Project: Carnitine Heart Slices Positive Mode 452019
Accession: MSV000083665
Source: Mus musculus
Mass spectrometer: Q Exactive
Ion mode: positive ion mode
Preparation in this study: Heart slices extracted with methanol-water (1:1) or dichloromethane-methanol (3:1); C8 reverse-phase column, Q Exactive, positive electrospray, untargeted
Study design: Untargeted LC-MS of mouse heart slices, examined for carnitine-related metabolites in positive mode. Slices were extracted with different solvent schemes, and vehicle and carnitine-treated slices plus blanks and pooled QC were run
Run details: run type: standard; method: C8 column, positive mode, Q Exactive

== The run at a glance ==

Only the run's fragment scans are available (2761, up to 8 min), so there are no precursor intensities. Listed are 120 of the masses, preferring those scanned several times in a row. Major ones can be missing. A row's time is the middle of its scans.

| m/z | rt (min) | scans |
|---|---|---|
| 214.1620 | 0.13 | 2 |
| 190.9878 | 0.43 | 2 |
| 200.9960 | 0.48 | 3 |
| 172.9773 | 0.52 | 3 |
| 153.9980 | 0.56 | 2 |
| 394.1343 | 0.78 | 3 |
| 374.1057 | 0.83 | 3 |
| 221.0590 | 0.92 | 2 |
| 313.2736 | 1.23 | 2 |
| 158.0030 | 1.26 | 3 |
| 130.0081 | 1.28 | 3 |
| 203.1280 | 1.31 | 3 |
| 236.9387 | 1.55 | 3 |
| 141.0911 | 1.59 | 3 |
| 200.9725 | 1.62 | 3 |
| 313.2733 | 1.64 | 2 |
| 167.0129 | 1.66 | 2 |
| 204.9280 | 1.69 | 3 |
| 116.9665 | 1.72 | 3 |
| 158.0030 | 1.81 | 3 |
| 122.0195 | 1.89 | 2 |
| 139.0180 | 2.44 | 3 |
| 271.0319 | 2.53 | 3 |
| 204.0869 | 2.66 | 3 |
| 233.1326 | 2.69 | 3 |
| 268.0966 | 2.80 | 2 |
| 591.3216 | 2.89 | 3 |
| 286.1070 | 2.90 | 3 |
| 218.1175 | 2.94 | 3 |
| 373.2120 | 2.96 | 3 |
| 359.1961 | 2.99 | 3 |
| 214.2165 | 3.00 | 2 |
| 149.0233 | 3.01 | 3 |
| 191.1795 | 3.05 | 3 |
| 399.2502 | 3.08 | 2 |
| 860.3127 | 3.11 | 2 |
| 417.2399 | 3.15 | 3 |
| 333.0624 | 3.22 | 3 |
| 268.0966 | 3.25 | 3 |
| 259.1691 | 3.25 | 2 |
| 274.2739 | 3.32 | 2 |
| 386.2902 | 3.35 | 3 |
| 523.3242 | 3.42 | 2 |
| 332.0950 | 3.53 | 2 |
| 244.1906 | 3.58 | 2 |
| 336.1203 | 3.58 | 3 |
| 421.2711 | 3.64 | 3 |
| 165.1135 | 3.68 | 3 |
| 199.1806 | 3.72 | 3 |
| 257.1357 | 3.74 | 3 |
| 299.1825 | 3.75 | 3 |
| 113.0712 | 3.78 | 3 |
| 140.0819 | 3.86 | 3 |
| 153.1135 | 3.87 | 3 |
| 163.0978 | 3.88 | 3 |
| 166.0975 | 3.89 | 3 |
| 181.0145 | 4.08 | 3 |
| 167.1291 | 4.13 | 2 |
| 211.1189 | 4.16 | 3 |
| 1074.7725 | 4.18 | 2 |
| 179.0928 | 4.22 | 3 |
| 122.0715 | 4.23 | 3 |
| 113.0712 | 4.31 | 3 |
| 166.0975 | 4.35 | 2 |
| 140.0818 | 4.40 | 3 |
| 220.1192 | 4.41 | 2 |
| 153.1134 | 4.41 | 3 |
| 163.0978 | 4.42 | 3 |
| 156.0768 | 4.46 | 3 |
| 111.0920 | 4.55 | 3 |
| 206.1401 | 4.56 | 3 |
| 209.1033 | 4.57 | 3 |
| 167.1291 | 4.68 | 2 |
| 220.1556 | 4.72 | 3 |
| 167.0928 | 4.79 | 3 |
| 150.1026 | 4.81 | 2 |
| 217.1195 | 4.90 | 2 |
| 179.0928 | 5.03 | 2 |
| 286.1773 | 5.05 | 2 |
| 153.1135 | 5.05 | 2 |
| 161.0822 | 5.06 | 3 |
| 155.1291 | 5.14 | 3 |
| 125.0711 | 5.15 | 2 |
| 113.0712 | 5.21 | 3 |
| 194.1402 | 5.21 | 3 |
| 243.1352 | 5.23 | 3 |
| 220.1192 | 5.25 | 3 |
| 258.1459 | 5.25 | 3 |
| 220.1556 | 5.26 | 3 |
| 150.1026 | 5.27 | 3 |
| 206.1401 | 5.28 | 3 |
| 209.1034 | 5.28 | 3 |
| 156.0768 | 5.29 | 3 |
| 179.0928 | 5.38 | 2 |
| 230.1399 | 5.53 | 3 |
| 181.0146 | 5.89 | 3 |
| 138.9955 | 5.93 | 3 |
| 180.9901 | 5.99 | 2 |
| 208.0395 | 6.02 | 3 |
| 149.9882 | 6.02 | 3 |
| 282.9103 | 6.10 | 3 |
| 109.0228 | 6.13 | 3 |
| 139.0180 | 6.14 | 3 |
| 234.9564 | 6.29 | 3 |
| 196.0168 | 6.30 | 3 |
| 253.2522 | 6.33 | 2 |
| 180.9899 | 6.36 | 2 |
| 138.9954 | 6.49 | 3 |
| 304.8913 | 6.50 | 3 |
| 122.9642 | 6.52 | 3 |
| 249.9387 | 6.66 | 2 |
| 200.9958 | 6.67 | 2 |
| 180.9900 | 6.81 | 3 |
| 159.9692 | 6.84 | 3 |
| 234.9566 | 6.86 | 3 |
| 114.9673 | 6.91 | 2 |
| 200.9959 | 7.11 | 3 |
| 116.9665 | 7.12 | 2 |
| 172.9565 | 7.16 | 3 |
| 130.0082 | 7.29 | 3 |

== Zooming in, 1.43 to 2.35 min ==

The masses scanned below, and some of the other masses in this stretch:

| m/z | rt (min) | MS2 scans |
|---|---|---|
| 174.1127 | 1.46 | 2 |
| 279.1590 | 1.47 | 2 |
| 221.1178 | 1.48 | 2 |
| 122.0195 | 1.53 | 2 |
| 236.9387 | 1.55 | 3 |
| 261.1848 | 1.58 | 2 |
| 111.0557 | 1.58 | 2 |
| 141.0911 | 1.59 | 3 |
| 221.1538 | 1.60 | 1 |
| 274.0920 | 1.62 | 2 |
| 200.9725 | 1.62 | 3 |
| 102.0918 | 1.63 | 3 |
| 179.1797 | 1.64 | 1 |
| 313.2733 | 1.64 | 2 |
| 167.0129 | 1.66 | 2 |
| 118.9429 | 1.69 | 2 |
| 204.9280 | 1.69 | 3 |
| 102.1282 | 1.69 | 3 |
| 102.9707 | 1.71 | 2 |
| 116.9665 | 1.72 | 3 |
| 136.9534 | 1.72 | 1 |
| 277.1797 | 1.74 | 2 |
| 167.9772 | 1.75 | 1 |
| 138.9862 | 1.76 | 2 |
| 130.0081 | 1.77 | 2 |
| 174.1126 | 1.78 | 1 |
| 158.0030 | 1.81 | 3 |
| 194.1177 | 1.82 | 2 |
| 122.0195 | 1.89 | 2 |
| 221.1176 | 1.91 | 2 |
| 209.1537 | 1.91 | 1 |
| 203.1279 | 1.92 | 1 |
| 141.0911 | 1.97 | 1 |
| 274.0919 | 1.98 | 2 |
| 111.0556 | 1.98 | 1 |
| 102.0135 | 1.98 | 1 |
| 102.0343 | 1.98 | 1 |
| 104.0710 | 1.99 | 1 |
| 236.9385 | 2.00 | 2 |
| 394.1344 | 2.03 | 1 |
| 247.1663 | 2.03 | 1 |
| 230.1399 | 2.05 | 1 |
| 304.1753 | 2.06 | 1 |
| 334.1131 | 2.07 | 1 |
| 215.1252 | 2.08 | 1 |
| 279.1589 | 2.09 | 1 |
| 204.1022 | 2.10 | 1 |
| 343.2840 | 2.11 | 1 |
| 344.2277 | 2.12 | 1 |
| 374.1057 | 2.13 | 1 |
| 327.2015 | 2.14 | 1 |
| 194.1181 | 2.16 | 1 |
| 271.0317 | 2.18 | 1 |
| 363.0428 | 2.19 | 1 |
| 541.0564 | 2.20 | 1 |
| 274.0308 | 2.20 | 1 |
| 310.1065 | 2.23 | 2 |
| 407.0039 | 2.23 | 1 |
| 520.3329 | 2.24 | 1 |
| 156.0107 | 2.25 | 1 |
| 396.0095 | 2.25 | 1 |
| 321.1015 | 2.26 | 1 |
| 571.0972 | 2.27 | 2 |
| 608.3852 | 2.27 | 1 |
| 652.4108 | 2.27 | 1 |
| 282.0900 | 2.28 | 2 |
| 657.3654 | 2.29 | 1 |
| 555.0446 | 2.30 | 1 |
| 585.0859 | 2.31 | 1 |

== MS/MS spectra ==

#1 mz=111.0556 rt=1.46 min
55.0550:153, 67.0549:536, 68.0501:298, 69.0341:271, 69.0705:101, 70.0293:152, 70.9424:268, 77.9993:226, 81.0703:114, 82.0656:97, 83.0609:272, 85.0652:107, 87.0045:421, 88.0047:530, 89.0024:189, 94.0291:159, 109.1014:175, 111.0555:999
Ion formula probably C5H7N2O+. This spectrum alone may not be enough to confirm it.

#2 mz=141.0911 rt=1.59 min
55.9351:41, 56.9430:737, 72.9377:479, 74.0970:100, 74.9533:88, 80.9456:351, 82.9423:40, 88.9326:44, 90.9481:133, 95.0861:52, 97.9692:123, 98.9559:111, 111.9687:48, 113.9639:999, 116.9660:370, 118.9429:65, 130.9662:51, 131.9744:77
Likely inorganic or metal-containing ion.

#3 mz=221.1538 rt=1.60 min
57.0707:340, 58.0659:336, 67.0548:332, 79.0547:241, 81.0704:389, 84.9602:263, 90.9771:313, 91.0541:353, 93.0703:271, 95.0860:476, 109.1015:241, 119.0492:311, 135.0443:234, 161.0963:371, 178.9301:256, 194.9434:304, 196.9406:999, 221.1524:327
Ion formula probably C14H21O2+. This scan alone may not settle the call.
Fragment ions:
m/z 57.0707 C4H9+
m/z 67.0548 C5H7+
m/z 79.0547 C6H7+
m/z 81.0704 C6H9+
m/z 91.0541 C7H7+
m/z 93.0703 C7H9+
m/z 95.0860 C7H11+
m/z 109.1015 C8H13+
m/z 119.0492 C8H7O+
m/z 135.0443 C8H7O2+ (C6H14 lost)
m/z 161.0963 C11H13O+ (C3H8O lost)
m/z 221.1524 precursor

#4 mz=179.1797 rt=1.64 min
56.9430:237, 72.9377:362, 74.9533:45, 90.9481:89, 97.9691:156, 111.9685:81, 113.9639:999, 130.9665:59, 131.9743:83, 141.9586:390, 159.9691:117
Ion formula probably C13H23+. This spectrum alone may not be enough to confirm it. Some main peaks are unassigned, so the spectrum may be mixed.

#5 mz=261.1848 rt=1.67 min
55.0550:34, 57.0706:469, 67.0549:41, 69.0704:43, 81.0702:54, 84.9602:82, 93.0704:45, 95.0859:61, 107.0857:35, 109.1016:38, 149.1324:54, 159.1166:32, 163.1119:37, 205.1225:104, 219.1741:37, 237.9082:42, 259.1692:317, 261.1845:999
Ion C17H25O2+, likely [M+H]+ of C17H24O2; structure open.
Fragment ions:
m/z 55.0550 C4H7+
m/z 57.0706 C4H9+
m/z 67.0549 C5H7+
m/z 69.0704 C5H9+
m/z 81.0702 C6H9+
m/z 93.0704 C7H9+
m/z 95.0859 C7H11+
m/z 107.0857 C8H11+
m/z 109.1016 C8H13+
m/z 149.1324 C11H17+
m/z 159.1166 C12H15+
m/z 163.1119 C11H15O+ (C6H10O lost)
m/z 205.1225 C13H17O2+ (C4H8 lost)
m/z 219.1741 C15H23O+ (C2H2O lost)
m/z 261.1845 precursor

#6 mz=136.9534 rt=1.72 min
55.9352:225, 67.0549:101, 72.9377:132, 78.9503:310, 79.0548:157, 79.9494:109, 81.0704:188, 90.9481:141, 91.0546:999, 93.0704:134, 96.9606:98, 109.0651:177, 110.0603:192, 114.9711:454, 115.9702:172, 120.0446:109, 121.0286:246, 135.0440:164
Losses from the precursor: CH2O2 to 90.9481, CH2O2 + H2O to 72.9377. Formula: undetermined. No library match.

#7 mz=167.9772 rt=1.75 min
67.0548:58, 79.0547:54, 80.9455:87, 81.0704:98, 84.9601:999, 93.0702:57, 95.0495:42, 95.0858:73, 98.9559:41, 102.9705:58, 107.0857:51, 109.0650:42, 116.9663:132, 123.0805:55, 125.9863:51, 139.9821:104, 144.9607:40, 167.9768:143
Losses from the precursor: CO to 139.9821. Formula: undetermined. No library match.

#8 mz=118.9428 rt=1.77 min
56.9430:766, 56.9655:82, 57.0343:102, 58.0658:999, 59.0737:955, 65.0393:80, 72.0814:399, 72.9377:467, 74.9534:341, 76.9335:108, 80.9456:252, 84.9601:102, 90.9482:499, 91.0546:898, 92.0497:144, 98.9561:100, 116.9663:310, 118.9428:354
Losses from the precursor: CO to 90.9482, C2H2O to 76.9335, CO2 to 74.9534, CH2O2 to 72.9377. Formula: undetermined. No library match.

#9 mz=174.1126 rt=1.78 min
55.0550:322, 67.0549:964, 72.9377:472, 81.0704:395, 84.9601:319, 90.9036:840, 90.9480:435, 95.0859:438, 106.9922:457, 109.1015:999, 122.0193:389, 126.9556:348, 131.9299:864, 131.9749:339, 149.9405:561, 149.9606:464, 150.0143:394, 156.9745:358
Ion formula probably C8H16NO3+. This spectrum alone may not be enough to confirm it. Some main peaks are unassigned, so the spectrum may be mixed.

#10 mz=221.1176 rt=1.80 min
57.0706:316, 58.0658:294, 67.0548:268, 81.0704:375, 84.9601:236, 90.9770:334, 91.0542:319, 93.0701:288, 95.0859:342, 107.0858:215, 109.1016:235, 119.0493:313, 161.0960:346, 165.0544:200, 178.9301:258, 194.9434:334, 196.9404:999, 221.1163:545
Ion C13H17O3+, likely [M+H]+ of C13H16O3; structure open.
Fragment ions:
m/z 57.0706 C4H9+
m/z 67.0548 C5H7+
m/z 81.0704 C6H9+
m/z 91.0542 C7H7+
m/z 93.0701 C7H9+
m/z 95.0859 C7H11+
m/z 107.0858 C8H11+
m/z 109.1016 C8H13+
m/z 119.0493 C8H7O+
m/z 161.0960 C11H13O+ (C2H4O2 lost)
m/z 165.0544 C9H9O3+ (C4H8 lost)
m/z 221.1163 precursor

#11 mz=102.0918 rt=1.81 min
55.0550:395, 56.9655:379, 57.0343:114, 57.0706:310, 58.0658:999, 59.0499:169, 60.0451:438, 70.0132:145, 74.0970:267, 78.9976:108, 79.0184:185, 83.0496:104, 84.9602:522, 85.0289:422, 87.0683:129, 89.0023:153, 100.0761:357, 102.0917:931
Ion formula C5H12NO+; adduct and structure open.
Fragment ions:
m/z 55.0550 C4H7+ (CH5NO lost)
m/z 57.0343 C3H5O+ (C2H7N lost)
m/z 57.0706 C4H9+ (CH3NO lost)
m/z 58.0658 C3H8N+ (C2H4O lost)
m/z 59.0499 C3H7O+ (C2H5N lost)
m/z 60.0451 C2H6NO+ (C3H6 lost)
m/z 74.0970 C4H12N+ (CO lost)
m/z 102.0917 precursor

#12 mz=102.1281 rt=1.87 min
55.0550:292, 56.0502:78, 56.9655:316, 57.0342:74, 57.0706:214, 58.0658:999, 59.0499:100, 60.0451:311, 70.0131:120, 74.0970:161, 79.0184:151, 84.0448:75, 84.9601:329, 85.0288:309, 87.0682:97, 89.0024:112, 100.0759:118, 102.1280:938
Ion C6H16N+, likely [M+H]+ of C6H15N; structure open.

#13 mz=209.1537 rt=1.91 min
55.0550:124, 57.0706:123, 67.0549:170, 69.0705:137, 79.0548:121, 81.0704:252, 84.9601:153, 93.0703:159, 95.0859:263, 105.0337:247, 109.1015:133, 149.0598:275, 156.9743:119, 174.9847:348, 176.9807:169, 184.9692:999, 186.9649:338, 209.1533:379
Ion formula probably C13H21O2+. This spectrum alone may not be enough to confirm it. Some main peaks are unassigned, so the spectrum may be mixed.

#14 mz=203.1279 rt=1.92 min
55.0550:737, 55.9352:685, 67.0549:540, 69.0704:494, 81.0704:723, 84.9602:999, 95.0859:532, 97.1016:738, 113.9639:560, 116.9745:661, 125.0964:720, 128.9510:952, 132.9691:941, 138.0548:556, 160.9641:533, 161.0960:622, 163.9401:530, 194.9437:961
Ion formula probably C10H19O4+. Possibly formed in the source. Some main peaks are unassigned, so the spectrum may be mixed.

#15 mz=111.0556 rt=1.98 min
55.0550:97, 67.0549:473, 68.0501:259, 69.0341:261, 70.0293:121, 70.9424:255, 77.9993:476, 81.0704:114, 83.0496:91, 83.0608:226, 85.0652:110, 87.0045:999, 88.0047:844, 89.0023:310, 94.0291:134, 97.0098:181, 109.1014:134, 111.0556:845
Ion formula probably C5H7N2O+. This spectrum alone may not be enough to confirm it. Some main peaks are unassigned, so the spectrum may be mixed.

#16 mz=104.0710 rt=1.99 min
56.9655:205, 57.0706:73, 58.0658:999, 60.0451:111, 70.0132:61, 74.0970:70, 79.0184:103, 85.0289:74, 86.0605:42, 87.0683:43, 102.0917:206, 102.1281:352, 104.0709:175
Ion formula probably C4H10NO2+.
Fragment ions:
m/z 58.0658 C3H8N+ (CH2O2 lost)
m/z 60.0451 C2H6NO+ (C2H4O lost)
m/z 86.0605 C4H8NO+ (H2O lost)
m/z 104.0709 precursor

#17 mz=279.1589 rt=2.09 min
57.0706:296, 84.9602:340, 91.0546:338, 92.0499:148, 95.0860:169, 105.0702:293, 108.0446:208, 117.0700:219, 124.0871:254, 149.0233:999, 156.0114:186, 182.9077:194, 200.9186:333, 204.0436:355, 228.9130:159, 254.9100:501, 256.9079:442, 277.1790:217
Ion formula C16H23O4+; adduct and structure open.

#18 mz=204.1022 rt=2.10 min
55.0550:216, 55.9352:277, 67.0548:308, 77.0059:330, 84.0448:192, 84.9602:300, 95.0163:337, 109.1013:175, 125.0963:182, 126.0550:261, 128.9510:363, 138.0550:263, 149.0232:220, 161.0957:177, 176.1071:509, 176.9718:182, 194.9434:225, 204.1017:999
Ion formula probably C12H14NO2+. This spectrum alone may not be enough to confirm it.

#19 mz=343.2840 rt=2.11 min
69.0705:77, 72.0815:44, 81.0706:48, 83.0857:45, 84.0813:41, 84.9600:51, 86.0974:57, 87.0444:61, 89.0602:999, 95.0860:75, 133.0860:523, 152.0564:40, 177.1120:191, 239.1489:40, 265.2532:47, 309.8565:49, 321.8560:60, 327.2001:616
Ion C20H39O4+, likely [M+H]+ of C20H38O4; structure open.
Candidates for C20H38O4 [M+H]+, with the chance of each:
9-acetyloxyoctadecanoic acid, CCCCCCCCCC(CCCCCCCC(=O)O)OC(C)=O 0.10
10-acetyloxyoctadecanoic acid, CCCCCCCCC(CCCCCCCCC(=O)O)OC(C)=O 0.05
8-acetyloxyoctadecanoic acid, CCCCCCCCCCC(CCCCCCC(=O)O)OC(C)=O 0.04
none of these 0.81
Fragment ions:
m/z 69.0705 C5H9+
m/z 81.0706 C6H9+
m/z 83.0857 C6H11+
m/z 87.0444 C4H7O2+
m/z 95.0860 C7H11+
m/z 265.2532 C18H33O+ (C2H6O3 lost)

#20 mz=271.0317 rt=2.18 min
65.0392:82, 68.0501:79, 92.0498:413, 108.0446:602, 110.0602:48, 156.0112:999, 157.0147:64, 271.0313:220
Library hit: sulfamethizole; C9H10N4O2S2; [M+H]+; Cc1nnc(NS(=O)(=O)c2ccc(N)cc2)s1.
Fragment ions:
m/z 65.0392 C5H5+
m/z 92.0498 C6H6N+ from *c1ccc(N)cc1
m/z 108.0446 C6H6NO+
m/z 110.0602 C6H8NO+
m/z 156.0112 C6H6NO2S+ from *S(=O)(=O)c1ccc(N)cc1
m/z 271.0313 precursor

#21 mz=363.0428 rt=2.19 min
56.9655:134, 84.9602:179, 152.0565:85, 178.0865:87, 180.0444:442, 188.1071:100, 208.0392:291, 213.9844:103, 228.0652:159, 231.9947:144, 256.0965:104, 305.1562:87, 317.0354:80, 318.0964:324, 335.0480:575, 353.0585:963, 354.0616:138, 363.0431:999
Losses from the precursor: CO to 335.0480. Formula: undetermined. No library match.

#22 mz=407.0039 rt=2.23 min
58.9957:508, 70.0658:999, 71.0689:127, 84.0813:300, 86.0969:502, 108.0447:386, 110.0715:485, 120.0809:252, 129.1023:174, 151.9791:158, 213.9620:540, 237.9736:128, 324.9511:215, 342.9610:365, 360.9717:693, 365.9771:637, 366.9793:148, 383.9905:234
Fragments with one fitting formula: 129.1023 C6H13N2O+, 120.0809 C8H10N+, 110.0715 C5H8N3+, 108.0447 C6H6NO+, 86.0969 C5H12N+, 84.0813 C5H10N+. Possible markers: 120.0809 (phenylalanine immonium), 110.0715 (histidine immonium), 86.0969 (leucine or isoleucine immonium). Formula: undetermined. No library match.

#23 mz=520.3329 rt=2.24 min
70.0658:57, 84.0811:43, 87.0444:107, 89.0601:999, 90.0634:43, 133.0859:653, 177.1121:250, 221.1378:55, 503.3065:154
Ion formula C22H50NO12+; adduct and structure open.
Fragment ions:
m/z 87.0444 C4H7O2+
m/z 89.0601 C4H9O2+
m/z 133.0859 C6H13O3+
m/z 177.1121 C8H17O4+
m/z 221.1378 C10H21O5+
m/z 503.3065 C22H47O12+ (NH3 lost)

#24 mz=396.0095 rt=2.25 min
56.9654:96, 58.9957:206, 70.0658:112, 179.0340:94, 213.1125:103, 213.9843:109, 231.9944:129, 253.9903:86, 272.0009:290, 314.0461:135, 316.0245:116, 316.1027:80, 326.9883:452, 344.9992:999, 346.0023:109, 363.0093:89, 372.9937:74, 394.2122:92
Likely metal adduct ion.

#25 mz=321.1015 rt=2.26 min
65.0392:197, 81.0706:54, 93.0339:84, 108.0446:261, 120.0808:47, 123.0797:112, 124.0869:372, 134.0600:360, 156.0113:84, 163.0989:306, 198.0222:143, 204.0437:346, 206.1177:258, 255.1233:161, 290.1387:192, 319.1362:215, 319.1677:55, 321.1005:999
Ranked ion formulas (unconfirmed): C14H17N4O3S+ 0.74. Top candidate: [M+H]+ of C14H16N4O3S. If C14H17N4O3S+: assigned ions: 255.1233 C14H15N4O+, 206.1177 C12H16NO2+, 204.0437 C6H10N3O3S+, 198.0222 C8H8NO3S+, 163.0989 C8H11N4+, 156.0113 C6H6NO2S+, 134.0600 C8H8NO+, 124.0869 C6H10N3+, 123.0797 C8H11O+, 120.0808 C8H10N+, 108.0446 C6H6NO+, 93.0339 C6H5O+, 81.0706 C6H9+, 65.0392 C5H5+. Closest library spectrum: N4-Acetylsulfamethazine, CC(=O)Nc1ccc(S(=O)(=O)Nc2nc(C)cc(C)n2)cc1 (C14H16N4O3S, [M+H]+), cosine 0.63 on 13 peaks; too weak to name it.

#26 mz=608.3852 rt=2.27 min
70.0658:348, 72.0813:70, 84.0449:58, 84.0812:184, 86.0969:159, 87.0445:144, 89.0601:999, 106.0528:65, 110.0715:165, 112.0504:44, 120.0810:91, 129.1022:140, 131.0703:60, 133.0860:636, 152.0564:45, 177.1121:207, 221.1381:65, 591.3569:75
Ion formula C26H58NO14+; adduct and structure open. Class: Organooxygen compounds.
Fragment ions:
m/z 87.0445 C4H7O2+
m/z 89.0601 C4H9O2+
m/z 131.0703 C6H11O3+
m/z 133.0860 C6H13O3+
m/z 152.0564 C4H10NO5+
m/z 177.1121 C8H17O4+
m/z 221.1381 C10H21O5+

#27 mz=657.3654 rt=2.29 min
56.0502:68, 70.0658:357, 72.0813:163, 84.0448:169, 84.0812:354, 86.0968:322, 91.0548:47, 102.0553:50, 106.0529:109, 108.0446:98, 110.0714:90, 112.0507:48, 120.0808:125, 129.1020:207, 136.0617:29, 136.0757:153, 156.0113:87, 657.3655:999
Fragments with one fitting formula: 136.0757 C8H10NO+, 136.0617 C5H6N5+, 129.1020 C6H13N2O+, 120.0808 C8H10N+, 112.0507 C4H6N3O+, 110.0714 C5H8N3+, 108.0446 C6H6NO+, 102.0553 C4H8NO2+, 91.0548 C7H7+, 86.0968 C5H12N+, 84.0812 C5H10N+, 84.0448 C4H6NO+, 72.0813 C4H10N+. Possible markers: 136.0757 (tyrosine immonium), 120.0808 (phenylalanine immonium), 110.0714 (histidine immonium). Formula: undetermined. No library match.

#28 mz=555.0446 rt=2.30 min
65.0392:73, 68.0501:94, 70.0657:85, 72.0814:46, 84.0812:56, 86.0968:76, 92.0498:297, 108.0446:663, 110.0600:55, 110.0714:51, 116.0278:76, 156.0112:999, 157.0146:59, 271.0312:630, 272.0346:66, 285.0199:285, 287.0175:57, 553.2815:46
Fragments with one fitting formula: 110.0714 C5H8N3+, 110.0600 C6H8NO+, 108.0446 C6H6NO+, 92.0498 C6H6N+, 86.0968 C5H12N+, 84.0812 C5H10N+, 70.0657 C4H8N+, 65.0392 C5H5+. Formula: undetermined. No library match.

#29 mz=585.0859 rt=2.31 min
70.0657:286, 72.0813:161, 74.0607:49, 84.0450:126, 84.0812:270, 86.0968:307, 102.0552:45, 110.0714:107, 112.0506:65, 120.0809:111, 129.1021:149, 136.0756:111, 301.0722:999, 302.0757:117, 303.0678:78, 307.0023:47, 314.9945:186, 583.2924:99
Fragments with one fitting formula: 136.0756 C8H10NO+, 129.1021 C6H13N2O+, 120.0809 C8H10N+, 112.0506 C4H6N3O+, 110.0714 C5H8N3+, 86.0968 C5H12N+, 84.0812 C5H10N+, 84.0450 C4H6NO+, 72.0813 C4H10N+, 70.0657 C4H8N+. Possible markers: 86.0968 (leucine or isoleucine immonium), 84.0812 (lysine or pipecolate immonium), 70.0657 (proline immonium). Formula: undetermined. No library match.

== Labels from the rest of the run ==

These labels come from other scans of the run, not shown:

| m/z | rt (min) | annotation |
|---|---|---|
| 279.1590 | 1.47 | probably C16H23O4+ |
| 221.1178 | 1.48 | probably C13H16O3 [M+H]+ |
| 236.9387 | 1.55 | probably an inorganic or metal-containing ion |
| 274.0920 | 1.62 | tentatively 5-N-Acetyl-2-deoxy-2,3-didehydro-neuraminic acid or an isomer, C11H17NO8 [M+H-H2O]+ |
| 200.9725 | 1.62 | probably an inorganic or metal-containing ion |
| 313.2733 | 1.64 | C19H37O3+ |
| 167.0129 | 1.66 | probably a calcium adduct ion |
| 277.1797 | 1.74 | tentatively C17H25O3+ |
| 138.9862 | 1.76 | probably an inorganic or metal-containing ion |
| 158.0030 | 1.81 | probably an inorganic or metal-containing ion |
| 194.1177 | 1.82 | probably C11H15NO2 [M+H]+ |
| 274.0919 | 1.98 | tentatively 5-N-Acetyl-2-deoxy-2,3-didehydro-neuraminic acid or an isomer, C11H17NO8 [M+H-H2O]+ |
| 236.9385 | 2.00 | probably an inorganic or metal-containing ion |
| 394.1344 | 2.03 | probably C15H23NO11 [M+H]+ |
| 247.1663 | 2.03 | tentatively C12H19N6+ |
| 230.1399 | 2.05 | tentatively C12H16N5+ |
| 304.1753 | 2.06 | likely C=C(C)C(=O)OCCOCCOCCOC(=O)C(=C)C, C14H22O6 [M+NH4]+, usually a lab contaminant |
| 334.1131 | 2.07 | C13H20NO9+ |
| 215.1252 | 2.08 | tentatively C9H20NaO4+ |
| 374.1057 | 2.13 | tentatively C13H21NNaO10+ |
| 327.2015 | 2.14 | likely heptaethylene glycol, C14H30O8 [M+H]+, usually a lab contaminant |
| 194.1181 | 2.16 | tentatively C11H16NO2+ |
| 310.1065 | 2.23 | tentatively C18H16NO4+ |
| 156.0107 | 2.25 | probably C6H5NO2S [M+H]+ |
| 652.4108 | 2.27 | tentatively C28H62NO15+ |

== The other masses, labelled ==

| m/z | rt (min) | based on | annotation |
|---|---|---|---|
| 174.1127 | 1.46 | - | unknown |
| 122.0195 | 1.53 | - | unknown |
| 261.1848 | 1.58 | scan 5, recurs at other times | probably C17H24O2 [M+H]+ (perhaps background, or a peak's tail) |
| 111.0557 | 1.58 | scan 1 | tentatively C5H7N2O+ |
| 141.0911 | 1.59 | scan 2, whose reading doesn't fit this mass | unknown |
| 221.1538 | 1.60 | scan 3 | tentatively C14H21O2+ |
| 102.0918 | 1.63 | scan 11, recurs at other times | C5H12NO+ (perhaps background, or a peak's tail) |
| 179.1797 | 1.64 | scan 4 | tentatively C13H23+ (the spectrum may be mixed) |
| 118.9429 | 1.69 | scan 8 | unknown |
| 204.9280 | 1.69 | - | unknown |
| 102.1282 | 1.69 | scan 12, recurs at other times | probably C6H15N [M+H]+ (perhaps background, or a peak's tail) |
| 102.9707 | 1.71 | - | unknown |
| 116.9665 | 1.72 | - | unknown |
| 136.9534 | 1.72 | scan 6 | unknown |
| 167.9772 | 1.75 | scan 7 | unknown |
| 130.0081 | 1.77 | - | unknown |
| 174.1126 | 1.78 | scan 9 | tentatively C8H16NO3+ (the spectrum may be mixed) |
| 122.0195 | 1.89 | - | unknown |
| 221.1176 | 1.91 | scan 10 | probably C13H16O3 [M+H]+ |
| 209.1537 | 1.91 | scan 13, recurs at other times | tentatively C13H21O2+ (the spectrum may be mixed) (perhaps background, or a peak's tail) |
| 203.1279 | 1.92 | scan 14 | tentatively C10H19O4+ (the spectrum may be mixed) |
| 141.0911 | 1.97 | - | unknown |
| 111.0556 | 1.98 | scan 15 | tentatively C5H7N2O+ (the spectrum may be mixed) |
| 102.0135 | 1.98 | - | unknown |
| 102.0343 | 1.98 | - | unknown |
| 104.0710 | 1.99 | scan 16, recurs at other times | tentatively C4H10NO2+ (perhaps background, or a peak's tail) |
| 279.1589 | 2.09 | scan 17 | probably C16H23O4+ |
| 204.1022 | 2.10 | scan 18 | tentatively C12H14NO2+ |
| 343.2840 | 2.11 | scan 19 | probably C20H38O4 [M+H]+ |
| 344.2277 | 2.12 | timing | probably [M+NH4]+ of the molecule that gives 327.2015 (likely heptaethylene glycol), usually a lab contaminant |
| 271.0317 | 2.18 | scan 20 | putatively sulfamethizole, C9H10N4O2S2 [M+H]+, often an added standard |
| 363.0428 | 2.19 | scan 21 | unknown |
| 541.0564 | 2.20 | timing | probably [2M+H]+ of the molecule that gives 271.0317 (putatively sulfamethizole), often an added standard |
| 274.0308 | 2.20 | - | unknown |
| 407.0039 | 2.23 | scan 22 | unknown |
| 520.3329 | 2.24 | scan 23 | C22H50NO12+ |
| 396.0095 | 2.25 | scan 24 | probably a metal adduct ion |
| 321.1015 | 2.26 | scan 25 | unknown |
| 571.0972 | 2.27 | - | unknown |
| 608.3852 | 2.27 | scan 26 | C26H58NO14+ |
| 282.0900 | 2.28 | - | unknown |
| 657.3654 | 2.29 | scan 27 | unknown |
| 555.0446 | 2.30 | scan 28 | unknown |
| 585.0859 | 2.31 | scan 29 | unknown |

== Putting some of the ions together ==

- At 2.14 min, 2 masses probably come from one molecule, likely heptaethylene glycol (C14H30O8), usually a lab contaminant: 327.2015 [M+H]+ and 344.2277 [M+NH4]+.
- At 2.18 min, 2 masses probably come from one molecule, putatively sulfamethizole (C9H10N4O2S2), often an added standard: 271.0317 [M+H]+ and 541.0564 [2M+H]+.